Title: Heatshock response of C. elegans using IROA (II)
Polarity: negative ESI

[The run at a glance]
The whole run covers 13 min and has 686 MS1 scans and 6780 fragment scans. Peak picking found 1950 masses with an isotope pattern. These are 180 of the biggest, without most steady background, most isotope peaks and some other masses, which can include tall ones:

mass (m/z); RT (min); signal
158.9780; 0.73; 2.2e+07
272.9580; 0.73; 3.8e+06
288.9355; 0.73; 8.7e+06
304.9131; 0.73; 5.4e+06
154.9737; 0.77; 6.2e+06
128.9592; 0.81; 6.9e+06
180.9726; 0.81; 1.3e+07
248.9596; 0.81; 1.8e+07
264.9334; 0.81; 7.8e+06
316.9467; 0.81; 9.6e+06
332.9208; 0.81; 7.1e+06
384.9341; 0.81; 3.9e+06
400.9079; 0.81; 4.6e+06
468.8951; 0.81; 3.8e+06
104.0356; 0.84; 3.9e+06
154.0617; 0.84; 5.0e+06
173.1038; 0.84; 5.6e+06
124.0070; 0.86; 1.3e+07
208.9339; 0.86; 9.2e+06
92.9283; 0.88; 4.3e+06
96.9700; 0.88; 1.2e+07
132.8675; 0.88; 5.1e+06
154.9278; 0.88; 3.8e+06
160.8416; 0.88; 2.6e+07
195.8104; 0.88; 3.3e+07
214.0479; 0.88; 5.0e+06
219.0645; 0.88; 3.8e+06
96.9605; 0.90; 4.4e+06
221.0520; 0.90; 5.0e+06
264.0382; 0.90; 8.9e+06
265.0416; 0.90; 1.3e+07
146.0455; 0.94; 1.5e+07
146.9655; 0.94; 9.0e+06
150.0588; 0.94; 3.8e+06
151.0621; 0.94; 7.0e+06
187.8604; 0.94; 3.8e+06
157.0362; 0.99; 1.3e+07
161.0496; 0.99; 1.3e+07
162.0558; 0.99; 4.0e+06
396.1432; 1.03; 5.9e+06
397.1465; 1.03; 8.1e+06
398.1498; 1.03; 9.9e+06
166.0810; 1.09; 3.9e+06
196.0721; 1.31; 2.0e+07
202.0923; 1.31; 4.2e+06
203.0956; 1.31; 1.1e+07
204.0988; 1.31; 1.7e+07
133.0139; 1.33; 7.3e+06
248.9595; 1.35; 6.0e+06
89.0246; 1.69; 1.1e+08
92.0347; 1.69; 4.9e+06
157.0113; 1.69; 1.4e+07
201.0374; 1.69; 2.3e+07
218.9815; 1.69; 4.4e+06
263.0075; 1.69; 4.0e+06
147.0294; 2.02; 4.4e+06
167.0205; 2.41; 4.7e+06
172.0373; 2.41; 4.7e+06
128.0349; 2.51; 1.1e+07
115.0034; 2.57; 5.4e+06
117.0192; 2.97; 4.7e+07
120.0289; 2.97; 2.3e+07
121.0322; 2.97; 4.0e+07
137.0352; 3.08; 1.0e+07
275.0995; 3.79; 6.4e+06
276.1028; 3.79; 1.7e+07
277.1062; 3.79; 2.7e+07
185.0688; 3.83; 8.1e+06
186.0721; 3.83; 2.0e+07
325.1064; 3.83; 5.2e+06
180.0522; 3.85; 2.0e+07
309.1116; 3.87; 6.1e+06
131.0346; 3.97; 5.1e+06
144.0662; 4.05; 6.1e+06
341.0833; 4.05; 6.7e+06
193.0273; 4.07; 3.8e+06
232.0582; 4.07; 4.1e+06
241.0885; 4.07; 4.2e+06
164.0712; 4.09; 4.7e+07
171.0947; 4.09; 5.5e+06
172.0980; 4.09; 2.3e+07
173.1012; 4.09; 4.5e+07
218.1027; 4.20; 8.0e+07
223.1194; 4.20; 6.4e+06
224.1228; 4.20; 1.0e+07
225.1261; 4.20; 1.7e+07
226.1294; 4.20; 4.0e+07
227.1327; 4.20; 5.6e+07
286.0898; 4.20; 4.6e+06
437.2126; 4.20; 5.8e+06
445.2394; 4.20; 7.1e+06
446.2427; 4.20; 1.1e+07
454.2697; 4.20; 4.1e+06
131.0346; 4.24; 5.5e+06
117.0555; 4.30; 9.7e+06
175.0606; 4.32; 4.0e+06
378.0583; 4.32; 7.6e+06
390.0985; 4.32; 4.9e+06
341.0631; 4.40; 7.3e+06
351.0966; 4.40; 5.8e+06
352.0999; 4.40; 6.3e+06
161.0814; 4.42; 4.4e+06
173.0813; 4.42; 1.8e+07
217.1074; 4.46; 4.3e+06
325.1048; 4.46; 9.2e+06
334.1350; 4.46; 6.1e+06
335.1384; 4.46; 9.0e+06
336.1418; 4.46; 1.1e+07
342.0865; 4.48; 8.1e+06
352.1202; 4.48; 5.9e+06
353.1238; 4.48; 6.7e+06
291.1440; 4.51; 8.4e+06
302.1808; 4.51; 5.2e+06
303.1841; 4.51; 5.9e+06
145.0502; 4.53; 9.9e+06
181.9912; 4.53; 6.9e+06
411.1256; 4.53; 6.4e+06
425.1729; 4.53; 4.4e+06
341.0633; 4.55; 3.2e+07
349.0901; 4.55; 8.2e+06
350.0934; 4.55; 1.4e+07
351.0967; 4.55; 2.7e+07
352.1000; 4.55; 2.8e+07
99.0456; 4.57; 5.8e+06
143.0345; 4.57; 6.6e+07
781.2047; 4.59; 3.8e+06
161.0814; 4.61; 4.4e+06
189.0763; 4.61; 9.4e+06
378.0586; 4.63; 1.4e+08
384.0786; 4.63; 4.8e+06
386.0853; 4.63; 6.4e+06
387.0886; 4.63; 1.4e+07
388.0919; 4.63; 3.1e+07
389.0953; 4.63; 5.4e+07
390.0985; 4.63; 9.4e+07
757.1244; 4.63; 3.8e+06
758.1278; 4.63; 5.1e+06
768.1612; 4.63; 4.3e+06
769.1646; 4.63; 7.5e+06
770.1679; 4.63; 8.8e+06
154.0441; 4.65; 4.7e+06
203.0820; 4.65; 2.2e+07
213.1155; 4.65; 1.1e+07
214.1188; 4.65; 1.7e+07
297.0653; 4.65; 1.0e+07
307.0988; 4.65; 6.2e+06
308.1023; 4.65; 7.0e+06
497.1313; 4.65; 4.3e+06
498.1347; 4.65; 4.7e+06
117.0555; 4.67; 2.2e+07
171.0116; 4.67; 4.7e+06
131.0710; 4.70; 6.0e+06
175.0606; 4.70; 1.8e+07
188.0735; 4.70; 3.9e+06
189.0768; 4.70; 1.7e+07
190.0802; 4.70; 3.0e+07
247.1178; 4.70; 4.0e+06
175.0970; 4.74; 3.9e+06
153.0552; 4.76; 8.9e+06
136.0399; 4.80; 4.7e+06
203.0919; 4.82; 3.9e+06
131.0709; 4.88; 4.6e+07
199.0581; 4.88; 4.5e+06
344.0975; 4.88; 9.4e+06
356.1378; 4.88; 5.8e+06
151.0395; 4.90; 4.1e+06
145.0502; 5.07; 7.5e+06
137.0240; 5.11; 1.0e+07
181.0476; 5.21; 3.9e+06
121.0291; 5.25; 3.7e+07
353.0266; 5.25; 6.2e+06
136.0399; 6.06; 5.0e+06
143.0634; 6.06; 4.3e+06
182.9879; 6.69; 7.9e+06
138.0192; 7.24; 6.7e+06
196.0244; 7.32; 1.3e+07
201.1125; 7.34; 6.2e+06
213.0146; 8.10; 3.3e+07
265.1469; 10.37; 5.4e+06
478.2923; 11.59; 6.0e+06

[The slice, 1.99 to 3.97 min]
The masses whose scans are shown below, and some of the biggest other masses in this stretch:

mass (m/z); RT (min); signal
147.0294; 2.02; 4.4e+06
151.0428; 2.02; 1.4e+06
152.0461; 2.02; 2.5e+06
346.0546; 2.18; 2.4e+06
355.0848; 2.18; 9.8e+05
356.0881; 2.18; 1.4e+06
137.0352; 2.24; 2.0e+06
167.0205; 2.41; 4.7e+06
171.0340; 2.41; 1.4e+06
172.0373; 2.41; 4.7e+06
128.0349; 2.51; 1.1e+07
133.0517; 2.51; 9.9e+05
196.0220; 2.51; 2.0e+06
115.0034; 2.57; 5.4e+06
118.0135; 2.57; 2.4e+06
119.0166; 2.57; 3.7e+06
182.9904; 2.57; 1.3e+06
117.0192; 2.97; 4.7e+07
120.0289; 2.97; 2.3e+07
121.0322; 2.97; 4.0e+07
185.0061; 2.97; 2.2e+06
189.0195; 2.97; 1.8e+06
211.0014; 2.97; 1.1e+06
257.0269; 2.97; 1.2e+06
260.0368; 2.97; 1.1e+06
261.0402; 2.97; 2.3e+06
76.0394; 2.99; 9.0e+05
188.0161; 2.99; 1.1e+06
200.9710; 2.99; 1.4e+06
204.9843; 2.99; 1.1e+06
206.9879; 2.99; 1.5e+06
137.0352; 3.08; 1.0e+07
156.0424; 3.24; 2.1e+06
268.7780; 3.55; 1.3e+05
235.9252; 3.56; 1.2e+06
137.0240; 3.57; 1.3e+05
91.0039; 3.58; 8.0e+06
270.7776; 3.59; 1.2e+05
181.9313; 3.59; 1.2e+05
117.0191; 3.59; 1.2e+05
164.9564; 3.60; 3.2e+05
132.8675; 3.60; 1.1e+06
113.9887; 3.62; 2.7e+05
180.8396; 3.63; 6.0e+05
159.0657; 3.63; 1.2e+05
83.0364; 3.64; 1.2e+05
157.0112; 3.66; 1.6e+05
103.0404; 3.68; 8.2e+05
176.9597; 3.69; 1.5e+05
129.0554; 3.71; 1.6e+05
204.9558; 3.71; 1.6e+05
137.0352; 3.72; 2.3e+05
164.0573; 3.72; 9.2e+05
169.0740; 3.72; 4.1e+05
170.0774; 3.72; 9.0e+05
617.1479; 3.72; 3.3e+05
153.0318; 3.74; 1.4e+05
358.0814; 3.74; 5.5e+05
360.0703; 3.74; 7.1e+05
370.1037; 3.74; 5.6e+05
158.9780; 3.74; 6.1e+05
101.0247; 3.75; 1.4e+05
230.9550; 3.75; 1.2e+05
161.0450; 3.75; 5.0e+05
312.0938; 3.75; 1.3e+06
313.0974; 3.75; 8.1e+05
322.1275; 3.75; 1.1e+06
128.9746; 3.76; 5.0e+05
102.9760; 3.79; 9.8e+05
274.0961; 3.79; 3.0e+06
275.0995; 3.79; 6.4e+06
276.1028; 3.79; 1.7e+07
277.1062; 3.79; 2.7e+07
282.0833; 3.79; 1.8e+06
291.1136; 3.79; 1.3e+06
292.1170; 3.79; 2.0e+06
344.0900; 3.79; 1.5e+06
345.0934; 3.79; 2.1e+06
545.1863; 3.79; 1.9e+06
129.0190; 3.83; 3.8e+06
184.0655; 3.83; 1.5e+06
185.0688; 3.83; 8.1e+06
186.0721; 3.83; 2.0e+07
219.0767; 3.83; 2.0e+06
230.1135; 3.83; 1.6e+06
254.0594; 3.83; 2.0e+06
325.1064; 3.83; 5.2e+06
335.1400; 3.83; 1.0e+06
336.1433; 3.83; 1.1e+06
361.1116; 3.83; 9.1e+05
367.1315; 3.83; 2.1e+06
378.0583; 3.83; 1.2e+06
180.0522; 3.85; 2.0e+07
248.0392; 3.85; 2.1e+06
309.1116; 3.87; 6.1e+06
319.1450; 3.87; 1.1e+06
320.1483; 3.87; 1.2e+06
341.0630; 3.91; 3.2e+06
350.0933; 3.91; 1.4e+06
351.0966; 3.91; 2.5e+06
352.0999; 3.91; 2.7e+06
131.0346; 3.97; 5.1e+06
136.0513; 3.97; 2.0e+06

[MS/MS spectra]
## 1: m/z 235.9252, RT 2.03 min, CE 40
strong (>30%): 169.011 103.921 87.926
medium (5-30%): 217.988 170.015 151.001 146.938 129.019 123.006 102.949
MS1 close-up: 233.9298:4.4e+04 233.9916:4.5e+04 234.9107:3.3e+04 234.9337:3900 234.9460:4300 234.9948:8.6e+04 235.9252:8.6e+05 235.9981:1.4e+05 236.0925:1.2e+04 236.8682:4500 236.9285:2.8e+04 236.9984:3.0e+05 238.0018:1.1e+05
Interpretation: Likely inorganic or metal-containing ion. A better scan would help confirm this.

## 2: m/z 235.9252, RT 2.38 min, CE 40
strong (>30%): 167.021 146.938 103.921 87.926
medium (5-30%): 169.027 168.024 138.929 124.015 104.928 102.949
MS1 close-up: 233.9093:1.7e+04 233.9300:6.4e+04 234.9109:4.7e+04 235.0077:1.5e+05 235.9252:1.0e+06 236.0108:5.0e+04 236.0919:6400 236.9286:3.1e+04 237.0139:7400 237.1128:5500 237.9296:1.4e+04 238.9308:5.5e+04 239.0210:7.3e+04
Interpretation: Likely inorganic or metal-containing ion. A better scan would help confirm this.

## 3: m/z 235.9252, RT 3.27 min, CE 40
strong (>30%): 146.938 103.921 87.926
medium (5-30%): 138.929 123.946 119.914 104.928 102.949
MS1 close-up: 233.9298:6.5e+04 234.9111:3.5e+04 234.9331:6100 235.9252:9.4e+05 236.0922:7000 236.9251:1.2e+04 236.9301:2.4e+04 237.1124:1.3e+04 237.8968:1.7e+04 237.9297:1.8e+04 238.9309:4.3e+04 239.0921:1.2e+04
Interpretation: Likely inorganic or metal-containing ion.

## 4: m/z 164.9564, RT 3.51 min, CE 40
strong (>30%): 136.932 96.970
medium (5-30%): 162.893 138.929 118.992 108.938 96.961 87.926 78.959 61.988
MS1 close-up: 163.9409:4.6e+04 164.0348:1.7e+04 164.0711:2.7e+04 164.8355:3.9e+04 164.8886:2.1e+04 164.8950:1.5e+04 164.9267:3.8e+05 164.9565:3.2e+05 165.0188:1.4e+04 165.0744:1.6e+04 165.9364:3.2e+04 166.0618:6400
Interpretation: Likely inorganic or metal-containing ion. The spectrum may be mixed.

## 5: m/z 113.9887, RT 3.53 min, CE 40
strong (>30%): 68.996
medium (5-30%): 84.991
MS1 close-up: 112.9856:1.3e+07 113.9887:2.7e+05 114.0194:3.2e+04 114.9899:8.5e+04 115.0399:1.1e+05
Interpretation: [M-H]- of C2HF3O2, probably Trifluoroacetic acid, O=C(O)C(F)(F)F. Likely class: Carboxylic acids and derivatives. What was isolated is the M+1 isotope of that ion.

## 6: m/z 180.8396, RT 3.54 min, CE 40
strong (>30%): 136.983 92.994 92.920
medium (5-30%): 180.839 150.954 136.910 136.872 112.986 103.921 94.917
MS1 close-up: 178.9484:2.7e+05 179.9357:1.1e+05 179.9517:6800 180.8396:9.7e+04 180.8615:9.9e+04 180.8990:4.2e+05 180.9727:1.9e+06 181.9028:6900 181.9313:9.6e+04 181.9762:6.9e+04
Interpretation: Likely inorganic or metal-containing ion. The spectrum may be mixed.

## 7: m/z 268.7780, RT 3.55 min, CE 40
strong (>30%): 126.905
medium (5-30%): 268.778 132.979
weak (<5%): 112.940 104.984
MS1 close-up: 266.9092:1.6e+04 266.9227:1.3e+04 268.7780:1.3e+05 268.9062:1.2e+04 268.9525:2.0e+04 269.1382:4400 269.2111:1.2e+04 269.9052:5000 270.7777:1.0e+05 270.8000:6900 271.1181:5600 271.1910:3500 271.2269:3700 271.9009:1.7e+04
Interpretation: Likely inorganic or metal-containing ion. A better scan would help confirm this.

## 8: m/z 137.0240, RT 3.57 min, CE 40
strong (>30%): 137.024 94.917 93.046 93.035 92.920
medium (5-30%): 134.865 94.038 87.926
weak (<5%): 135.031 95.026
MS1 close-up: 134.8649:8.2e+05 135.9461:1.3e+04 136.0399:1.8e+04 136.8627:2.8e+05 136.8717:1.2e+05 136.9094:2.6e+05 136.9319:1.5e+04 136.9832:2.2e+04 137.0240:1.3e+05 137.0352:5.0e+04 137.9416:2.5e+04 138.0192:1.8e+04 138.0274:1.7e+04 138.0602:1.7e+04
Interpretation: Ion C7H5O3-, likely [M-H]- of C7H6O3; structure open. The spectrum may be mixed.

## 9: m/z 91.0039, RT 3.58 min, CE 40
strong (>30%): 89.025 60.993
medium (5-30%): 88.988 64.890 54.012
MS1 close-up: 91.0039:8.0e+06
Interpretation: Mass differences fit CH2O to 60.993. No confident formula. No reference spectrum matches.

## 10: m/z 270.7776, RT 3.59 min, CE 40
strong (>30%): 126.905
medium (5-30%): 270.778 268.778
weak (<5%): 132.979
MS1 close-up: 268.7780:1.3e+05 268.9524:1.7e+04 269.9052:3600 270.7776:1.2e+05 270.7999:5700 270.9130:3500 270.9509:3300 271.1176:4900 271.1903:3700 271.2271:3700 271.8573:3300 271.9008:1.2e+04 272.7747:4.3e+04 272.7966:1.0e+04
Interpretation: Likely inorganic or metal-containing ion. A better scan would help confirm this.

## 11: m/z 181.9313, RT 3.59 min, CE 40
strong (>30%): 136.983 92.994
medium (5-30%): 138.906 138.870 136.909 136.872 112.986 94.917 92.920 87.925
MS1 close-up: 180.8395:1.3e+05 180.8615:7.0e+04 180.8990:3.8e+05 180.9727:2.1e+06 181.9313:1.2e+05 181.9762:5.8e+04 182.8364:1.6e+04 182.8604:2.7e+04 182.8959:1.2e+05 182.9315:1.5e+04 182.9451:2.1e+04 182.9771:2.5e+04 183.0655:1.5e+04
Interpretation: Likely inorganic or metal-containing ion.

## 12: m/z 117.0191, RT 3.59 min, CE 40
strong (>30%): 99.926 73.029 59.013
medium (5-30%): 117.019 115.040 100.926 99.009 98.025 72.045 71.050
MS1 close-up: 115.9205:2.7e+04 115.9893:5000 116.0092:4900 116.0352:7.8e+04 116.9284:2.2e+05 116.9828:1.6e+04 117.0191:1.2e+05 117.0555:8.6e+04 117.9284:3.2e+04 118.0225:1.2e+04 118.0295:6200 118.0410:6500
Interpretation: Composition C4H5O4-; not identified further. A better scan would help confirm this. The spectrum may be mixed.
Fragment ions:
117.019 = C4H5O4- (precursor)
99.009 = C4H3O3-
73.029 = C3H5O2-
59.013 = C2H3O2-

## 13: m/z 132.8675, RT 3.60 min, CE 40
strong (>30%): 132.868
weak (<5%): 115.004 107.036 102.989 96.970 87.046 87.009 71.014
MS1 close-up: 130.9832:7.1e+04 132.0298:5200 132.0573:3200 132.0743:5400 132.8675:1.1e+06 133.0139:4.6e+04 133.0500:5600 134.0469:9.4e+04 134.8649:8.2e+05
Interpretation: No confident formula. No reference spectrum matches.

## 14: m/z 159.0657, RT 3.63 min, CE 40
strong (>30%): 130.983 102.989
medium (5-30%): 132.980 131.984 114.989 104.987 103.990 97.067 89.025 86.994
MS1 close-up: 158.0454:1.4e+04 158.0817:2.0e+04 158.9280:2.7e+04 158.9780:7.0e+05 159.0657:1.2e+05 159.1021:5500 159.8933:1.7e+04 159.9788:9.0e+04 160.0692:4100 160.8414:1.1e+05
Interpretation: Ion formula probably C7H11O4-. This spectrum alone may not be enough to confirm it. Much of the strong signal is not assigned to this ion. The spectrum may be mixed.

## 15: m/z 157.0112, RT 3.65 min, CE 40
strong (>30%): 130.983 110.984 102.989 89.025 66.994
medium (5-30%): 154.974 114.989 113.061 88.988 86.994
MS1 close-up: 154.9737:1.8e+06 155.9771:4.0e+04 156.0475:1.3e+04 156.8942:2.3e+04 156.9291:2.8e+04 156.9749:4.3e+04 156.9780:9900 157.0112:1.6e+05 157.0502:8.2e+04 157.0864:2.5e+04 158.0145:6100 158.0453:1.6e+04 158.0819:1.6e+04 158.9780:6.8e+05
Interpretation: Composition C4H6NaO5-; not identified further. Another ion of the same compound would help confirm this. Much of the strong signal is not assigned to this ion. The spectrum may be mixed.

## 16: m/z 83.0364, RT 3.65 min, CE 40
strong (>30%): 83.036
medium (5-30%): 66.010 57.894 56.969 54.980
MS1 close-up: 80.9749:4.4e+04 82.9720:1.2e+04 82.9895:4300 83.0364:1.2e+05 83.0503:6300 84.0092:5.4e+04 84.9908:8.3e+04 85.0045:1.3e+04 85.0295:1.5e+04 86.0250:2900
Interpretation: Ion formula probably C2H3N4-.

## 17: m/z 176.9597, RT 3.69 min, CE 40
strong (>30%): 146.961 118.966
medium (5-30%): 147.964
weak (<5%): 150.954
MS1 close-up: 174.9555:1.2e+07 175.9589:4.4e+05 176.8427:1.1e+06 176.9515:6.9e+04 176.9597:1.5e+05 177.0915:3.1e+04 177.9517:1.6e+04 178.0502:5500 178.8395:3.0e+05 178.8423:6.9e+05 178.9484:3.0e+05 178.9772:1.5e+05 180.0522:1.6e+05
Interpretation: Likely inorganic or metal-containing ion. The spectrum may be mixed.

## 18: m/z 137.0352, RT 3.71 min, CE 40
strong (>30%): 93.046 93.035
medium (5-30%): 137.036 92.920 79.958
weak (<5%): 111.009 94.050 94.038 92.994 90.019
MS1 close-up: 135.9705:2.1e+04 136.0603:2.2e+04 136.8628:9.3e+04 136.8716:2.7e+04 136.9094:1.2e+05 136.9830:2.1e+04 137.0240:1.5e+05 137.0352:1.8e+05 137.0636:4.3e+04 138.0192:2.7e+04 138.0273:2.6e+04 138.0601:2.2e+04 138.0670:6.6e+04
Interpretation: Ion C6H5N2O2-, likely [M-H]- of C6H6N2O2; structure open.
Candidates for C6H6N2O2 [M-H]-, with the chance of each:
Urocanic acid, O=C(O)C=Cc1cnc[nH]1, p=17%
1H-1,3-diazepine-7-carboxylic acid, O=C(O)C1=CC=CN=CN1, p=4%
2-aminonicotinic acid, Nc1ncccc1C(=O)O, p=3%
something else, p=76%
Fragment ions:
137.036 = C6H5N2O2- (precursor)
93.046 = C5H5N2-

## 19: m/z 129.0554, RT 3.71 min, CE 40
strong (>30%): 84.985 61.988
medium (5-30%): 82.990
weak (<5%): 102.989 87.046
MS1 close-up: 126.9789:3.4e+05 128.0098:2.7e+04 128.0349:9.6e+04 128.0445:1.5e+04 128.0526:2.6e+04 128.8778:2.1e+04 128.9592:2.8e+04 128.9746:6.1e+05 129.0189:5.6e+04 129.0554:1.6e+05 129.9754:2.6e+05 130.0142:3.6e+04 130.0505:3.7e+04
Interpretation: Composition C6H9O3-; not identified further. Much of the strong signal is not assigned to this ion. The spectrum may be mixed.

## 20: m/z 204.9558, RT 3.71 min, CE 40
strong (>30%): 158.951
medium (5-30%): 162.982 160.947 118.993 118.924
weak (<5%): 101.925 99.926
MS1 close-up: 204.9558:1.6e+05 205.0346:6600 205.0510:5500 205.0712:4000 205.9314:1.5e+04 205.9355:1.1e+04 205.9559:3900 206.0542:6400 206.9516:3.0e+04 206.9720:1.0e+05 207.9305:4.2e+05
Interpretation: Likely inorganic or metal-containing ion.

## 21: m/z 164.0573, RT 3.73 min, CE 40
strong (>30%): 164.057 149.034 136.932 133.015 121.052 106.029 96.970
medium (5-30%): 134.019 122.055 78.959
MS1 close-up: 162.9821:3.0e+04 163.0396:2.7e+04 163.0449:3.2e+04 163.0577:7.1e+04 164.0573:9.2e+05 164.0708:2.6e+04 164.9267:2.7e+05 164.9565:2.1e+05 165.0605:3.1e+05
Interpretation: Mass differences fit CH5N to 133.015, HNCO to 121.052. No confident formula. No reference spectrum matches.

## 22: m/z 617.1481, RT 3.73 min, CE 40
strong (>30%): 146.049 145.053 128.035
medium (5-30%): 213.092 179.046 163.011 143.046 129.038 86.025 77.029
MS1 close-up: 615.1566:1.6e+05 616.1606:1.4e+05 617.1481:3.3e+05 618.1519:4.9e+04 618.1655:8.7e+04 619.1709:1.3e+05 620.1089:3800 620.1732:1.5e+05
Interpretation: No confident formula. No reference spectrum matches.

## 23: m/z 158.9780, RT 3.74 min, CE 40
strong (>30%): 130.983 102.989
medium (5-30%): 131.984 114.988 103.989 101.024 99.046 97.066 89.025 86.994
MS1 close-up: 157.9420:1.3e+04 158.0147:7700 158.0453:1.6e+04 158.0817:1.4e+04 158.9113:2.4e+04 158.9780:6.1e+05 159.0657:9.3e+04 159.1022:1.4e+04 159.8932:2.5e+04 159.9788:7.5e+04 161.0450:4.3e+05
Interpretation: Mass differences fit CO to 130.983, CO2 to 114.988. No confident formula. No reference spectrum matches.

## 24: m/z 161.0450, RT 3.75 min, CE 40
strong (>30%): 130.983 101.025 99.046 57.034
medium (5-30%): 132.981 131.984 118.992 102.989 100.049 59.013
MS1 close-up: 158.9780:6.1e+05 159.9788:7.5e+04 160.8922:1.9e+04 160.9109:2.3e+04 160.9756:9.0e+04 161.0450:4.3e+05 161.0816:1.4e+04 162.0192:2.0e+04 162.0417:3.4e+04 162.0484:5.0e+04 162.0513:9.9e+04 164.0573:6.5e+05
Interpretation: Mass differences fit C2H4O2 to 101.025. No confident formula. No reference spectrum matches.

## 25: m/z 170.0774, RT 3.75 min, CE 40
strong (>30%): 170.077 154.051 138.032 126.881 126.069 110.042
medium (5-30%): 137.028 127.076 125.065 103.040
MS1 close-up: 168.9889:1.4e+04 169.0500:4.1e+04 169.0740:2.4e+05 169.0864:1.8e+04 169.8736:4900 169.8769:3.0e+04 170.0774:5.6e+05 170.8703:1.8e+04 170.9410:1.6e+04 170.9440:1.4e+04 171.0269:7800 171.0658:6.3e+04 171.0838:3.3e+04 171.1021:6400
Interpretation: No confident formula. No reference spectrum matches.

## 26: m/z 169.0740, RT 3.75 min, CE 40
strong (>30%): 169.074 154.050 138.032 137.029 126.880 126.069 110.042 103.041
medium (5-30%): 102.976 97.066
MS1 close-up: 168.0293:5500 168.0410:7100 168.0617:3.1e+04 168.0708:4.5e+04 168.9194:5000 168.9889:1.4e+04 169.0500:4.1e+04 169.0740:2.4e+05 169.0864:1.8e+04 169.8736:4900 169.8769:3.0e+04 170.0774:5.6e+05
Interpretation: Mass differences fit CH5N to 138.032, HNCO to 126.069. No confident formula. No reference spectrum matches.

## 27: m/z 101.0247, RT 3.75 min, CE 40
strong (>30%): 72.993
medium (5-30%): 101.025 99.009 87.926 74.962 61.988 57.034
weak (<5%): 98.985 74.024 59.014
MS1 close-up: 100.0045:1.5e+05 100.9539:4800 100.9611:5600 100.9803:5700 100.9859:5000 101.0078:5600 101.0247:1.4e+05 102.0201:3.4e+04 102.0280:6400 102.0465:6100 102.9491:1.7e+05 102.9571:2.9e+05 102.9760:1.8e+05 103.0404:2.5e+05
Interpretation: Mass differences fit C2H4 to 72.993, CO2 to 57.034. No confident formula. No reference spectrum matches.

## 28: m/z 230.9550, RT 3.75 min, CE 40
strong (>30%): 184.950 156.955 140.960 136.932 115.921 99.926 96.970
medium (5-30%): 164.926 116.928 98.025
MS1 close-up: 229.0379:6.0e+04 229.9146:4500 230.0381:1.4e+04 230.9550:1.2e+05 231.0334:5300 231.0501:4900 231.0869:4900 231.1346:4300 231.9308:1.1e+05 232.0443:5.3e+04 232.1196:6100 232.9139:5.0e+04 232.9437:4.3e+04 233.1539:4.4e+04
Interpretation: Likely inorganic or metal-containing ion.

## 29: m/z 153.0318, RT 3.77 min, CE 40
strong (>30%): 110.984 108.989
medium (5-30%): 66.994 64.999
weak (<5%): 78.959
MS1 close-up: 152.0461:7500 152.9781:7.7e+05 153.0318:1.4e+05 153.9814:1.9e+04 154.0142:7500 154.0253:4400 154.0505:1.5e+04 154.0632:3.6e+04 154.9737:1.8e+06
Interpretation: Composition C4H10O4P-; not identified further.
Fragment ions:
110.984 = CH4O4P-
78.959 = O3P-

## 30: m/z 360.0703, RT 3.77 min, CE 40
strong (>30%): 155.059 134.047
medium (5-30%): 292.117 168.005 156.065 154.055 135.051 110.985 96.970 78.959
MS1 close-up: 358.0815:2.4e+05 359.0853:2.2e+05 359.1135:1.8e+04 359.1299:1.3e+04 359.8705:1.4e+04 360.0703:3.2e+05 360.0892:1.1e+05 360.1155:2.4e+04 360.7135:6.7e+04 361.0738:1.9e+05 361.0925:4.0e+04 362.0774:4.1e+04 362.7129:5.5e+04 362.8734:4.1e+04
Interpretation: No confident formula. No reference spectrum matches.

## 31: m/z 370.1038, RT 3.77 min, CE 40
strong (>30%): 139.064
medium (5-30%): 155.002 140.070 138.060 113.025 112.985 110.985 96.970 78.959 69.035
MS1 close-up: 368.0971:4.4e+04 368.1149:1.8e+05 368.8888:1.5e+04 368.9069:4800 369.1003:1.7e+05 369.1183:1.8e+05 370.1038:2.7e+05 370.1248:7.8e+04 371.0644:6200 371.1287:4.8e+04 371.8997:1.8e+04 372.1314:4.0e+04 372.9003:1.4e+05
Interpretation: No confident formula. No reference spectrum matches.

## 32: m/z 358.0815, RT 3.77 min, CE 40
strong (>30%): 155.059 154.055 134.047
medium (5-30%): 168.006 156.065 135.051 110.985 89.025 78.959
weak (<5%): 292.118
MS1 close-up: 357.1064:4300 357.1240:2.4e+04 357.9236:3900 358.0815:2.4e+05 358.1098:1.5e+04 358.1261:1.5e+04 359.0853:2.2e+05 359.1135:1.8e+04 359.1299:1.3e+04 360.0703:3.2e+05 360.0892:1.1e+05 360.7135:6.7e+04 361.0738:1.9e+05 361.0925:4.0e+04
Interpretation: No confident formula. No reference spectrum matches.

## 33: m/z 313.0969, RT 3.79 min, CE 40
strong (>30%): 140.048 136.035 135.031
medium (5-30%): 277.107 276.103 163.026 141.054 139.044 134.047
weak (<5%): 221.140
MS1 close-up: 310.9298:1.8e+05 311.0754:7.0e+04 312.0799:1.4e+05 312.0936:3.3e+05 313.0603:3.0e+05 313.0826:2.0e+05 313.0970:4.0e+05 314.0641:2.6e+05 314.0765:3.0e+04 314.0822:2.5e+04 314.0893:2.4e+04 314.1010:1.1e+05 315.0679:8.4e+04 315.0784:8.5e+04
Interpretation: Ranked ion formulas (unconfirmed): C12H17N4O4S-, score 0.12. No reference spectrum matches. The spectrum may be mixed.

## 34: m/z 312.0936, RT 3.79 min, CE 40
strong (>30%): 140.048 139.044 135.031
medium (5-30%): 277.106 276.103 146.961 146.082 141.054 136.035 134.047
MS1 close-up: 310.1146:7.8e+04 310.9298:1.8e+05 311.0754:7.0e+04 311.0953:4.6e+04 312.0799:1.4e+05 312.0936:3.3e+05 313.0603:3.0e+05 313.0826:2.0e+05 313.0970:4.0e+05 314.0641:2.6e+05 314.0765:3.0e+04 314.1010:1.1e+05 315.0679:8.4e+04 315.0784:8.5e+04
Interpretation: No confident formula. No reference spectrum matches.

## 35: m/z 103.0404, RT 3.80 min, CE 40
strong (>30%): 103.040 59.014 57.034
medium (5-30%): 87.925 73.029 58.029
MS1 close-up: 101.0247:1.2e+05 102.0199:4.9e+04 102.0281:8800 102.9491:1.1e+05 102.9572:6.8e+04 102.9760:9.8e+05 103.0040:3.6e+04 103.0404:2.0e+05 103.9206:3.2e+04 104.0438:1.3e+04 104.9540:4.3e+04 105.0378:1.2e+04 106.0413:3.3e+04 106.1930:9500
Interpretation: Mass differences fit CH2O to 73.029, CH2O2 to 57.034. No confident formula. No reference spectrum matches. The spectrum may be mixed.

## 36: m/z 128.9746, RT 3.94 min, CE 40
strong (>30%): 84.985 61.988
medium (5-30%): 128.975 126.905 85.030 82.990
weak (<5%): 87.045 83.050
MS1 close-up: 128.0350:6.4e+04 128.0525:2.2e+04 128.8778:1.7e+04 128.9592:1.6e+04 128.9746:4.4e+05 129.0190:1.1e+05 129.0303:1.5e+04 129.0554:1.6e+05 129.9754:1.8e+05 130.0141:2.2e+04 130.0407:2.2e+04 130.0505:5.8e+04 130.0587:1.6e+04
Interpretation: Mass differences fit CO2 to 84.985. No confident formula. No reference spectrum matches.

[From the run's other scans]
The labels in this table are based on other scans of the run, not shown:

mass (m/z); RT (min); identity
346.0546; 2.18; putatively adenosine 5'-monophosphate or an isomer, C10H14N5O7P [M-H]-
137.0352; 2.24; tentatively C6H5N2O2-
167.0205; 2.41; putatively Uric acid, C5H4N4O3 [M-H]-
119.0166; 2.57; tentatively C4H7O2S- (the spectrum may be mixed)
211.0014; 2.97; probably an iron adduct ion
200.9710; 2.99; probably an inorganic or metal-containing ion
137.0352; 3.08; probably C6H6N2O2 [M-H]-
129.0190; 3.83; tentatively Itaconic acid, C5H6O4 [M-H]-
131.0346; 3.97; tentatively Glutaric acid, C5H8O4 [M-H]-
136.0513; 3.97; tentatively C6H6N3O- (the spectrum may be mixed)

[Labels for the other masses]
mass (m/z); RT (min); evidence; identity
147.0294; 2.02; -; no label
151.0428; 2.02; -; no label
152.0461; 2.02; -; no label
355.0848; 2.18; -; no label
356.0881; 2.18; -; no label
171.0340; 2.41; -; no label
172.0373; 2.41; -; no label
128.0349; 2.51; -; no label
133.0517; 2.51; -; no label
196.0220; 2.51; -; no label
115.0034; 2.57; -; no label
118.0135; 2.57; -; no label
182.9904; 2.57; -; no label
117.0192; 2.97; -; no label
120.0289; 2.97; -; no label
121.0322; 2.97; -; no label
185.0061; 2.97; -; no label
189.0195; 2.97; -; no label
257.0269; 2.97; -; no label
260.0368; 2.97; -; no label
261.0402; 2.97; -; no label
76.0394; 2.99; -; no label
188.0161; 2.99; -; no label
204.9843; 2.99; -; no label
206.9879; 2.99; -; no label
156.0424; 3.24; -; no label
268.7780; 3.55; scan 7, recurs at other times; probably an inorganic or metal-containing ion (perhaps background, or a peak's tail)
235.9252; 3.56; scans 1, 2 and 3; probably an inorganic or metal-containing ion
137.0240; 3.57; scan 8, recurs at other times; probably C7H6O3 [M-H]- (the spectrum may be mixed) (perhaps background, or a peak's tail)
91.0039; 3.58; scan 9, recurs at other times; no label (perhaps background, or a peak's tail)
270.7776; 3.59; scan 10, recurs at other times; probably an inorganic or metal-containing ion (perhaps background, or a peak's tail)
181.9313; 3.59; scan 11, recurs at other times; probably an inorganic or metal-containing ion (perhaps background, or a peak's tail)
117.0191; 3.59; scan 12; probably C4H5O4- (the spectrum may be mixed)
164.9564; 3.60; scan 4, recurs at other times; probably an inorganic or metal-containing ion (perhaps background, or a peak's tail)
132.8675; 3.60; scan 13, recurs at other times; no label (perhaps background, or a peak's tail)
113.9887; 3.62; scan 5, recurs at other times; perhaps an isotope peak of C2F3O2- (perhaps background, or a peak's tail)
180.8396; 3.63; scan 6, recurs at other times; probably an inorganic or metal-containing ion (perhaps background, or a peak's tail)
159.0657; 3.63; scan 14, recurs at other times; tentatively C7H11O4- (the spectrum may be mixed) (perhaps background, or a peak's tail)
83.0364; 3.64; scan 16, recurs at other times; tentatively C2H3N4- (perhaps background, or a peak's tail)
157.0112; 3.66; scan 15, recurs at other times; probably C4H6NaO5- (the spectrum may be mixed) (perhaps background, or a peak's tail)
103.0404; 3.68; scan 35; no label
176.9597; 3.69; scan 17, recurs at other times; probably an inorganic or metal-containing ion (perhaps background, or a peak's tail)
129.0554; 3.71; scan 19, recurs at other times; probably C6H9O3- (the spectrum may be mixed) (perhaps background, or a peak's tail)
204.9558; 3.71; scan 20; probably an inorganic or metal-containing ion
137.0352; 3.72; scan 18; probably C6H6N2O2 [M-H]-
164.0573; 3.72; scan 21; no label
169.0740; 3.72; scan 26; no label
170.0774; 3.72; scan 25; no label
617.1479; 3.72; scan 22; no label
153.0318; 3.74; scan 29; C4H10O4P-
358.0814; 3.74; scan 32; no label
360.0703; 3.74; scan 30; no label
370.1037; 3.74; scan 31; no label
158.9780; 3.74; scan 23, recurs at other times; no label (perhaps background, or a peak's tail)
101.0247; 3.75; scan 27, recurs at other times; no label (perhaps background, or a peak's tail)
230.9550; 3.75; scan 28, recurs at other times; probably an inorganic or metal-containing ion (perhaps background, or a peak's tail)
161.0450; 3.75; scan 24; no label
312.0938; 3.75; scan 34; no label
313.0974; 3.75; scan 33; no label
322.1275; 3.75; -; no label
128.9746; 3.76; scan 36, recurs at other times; no label (perhaps background, or a peak's tail)
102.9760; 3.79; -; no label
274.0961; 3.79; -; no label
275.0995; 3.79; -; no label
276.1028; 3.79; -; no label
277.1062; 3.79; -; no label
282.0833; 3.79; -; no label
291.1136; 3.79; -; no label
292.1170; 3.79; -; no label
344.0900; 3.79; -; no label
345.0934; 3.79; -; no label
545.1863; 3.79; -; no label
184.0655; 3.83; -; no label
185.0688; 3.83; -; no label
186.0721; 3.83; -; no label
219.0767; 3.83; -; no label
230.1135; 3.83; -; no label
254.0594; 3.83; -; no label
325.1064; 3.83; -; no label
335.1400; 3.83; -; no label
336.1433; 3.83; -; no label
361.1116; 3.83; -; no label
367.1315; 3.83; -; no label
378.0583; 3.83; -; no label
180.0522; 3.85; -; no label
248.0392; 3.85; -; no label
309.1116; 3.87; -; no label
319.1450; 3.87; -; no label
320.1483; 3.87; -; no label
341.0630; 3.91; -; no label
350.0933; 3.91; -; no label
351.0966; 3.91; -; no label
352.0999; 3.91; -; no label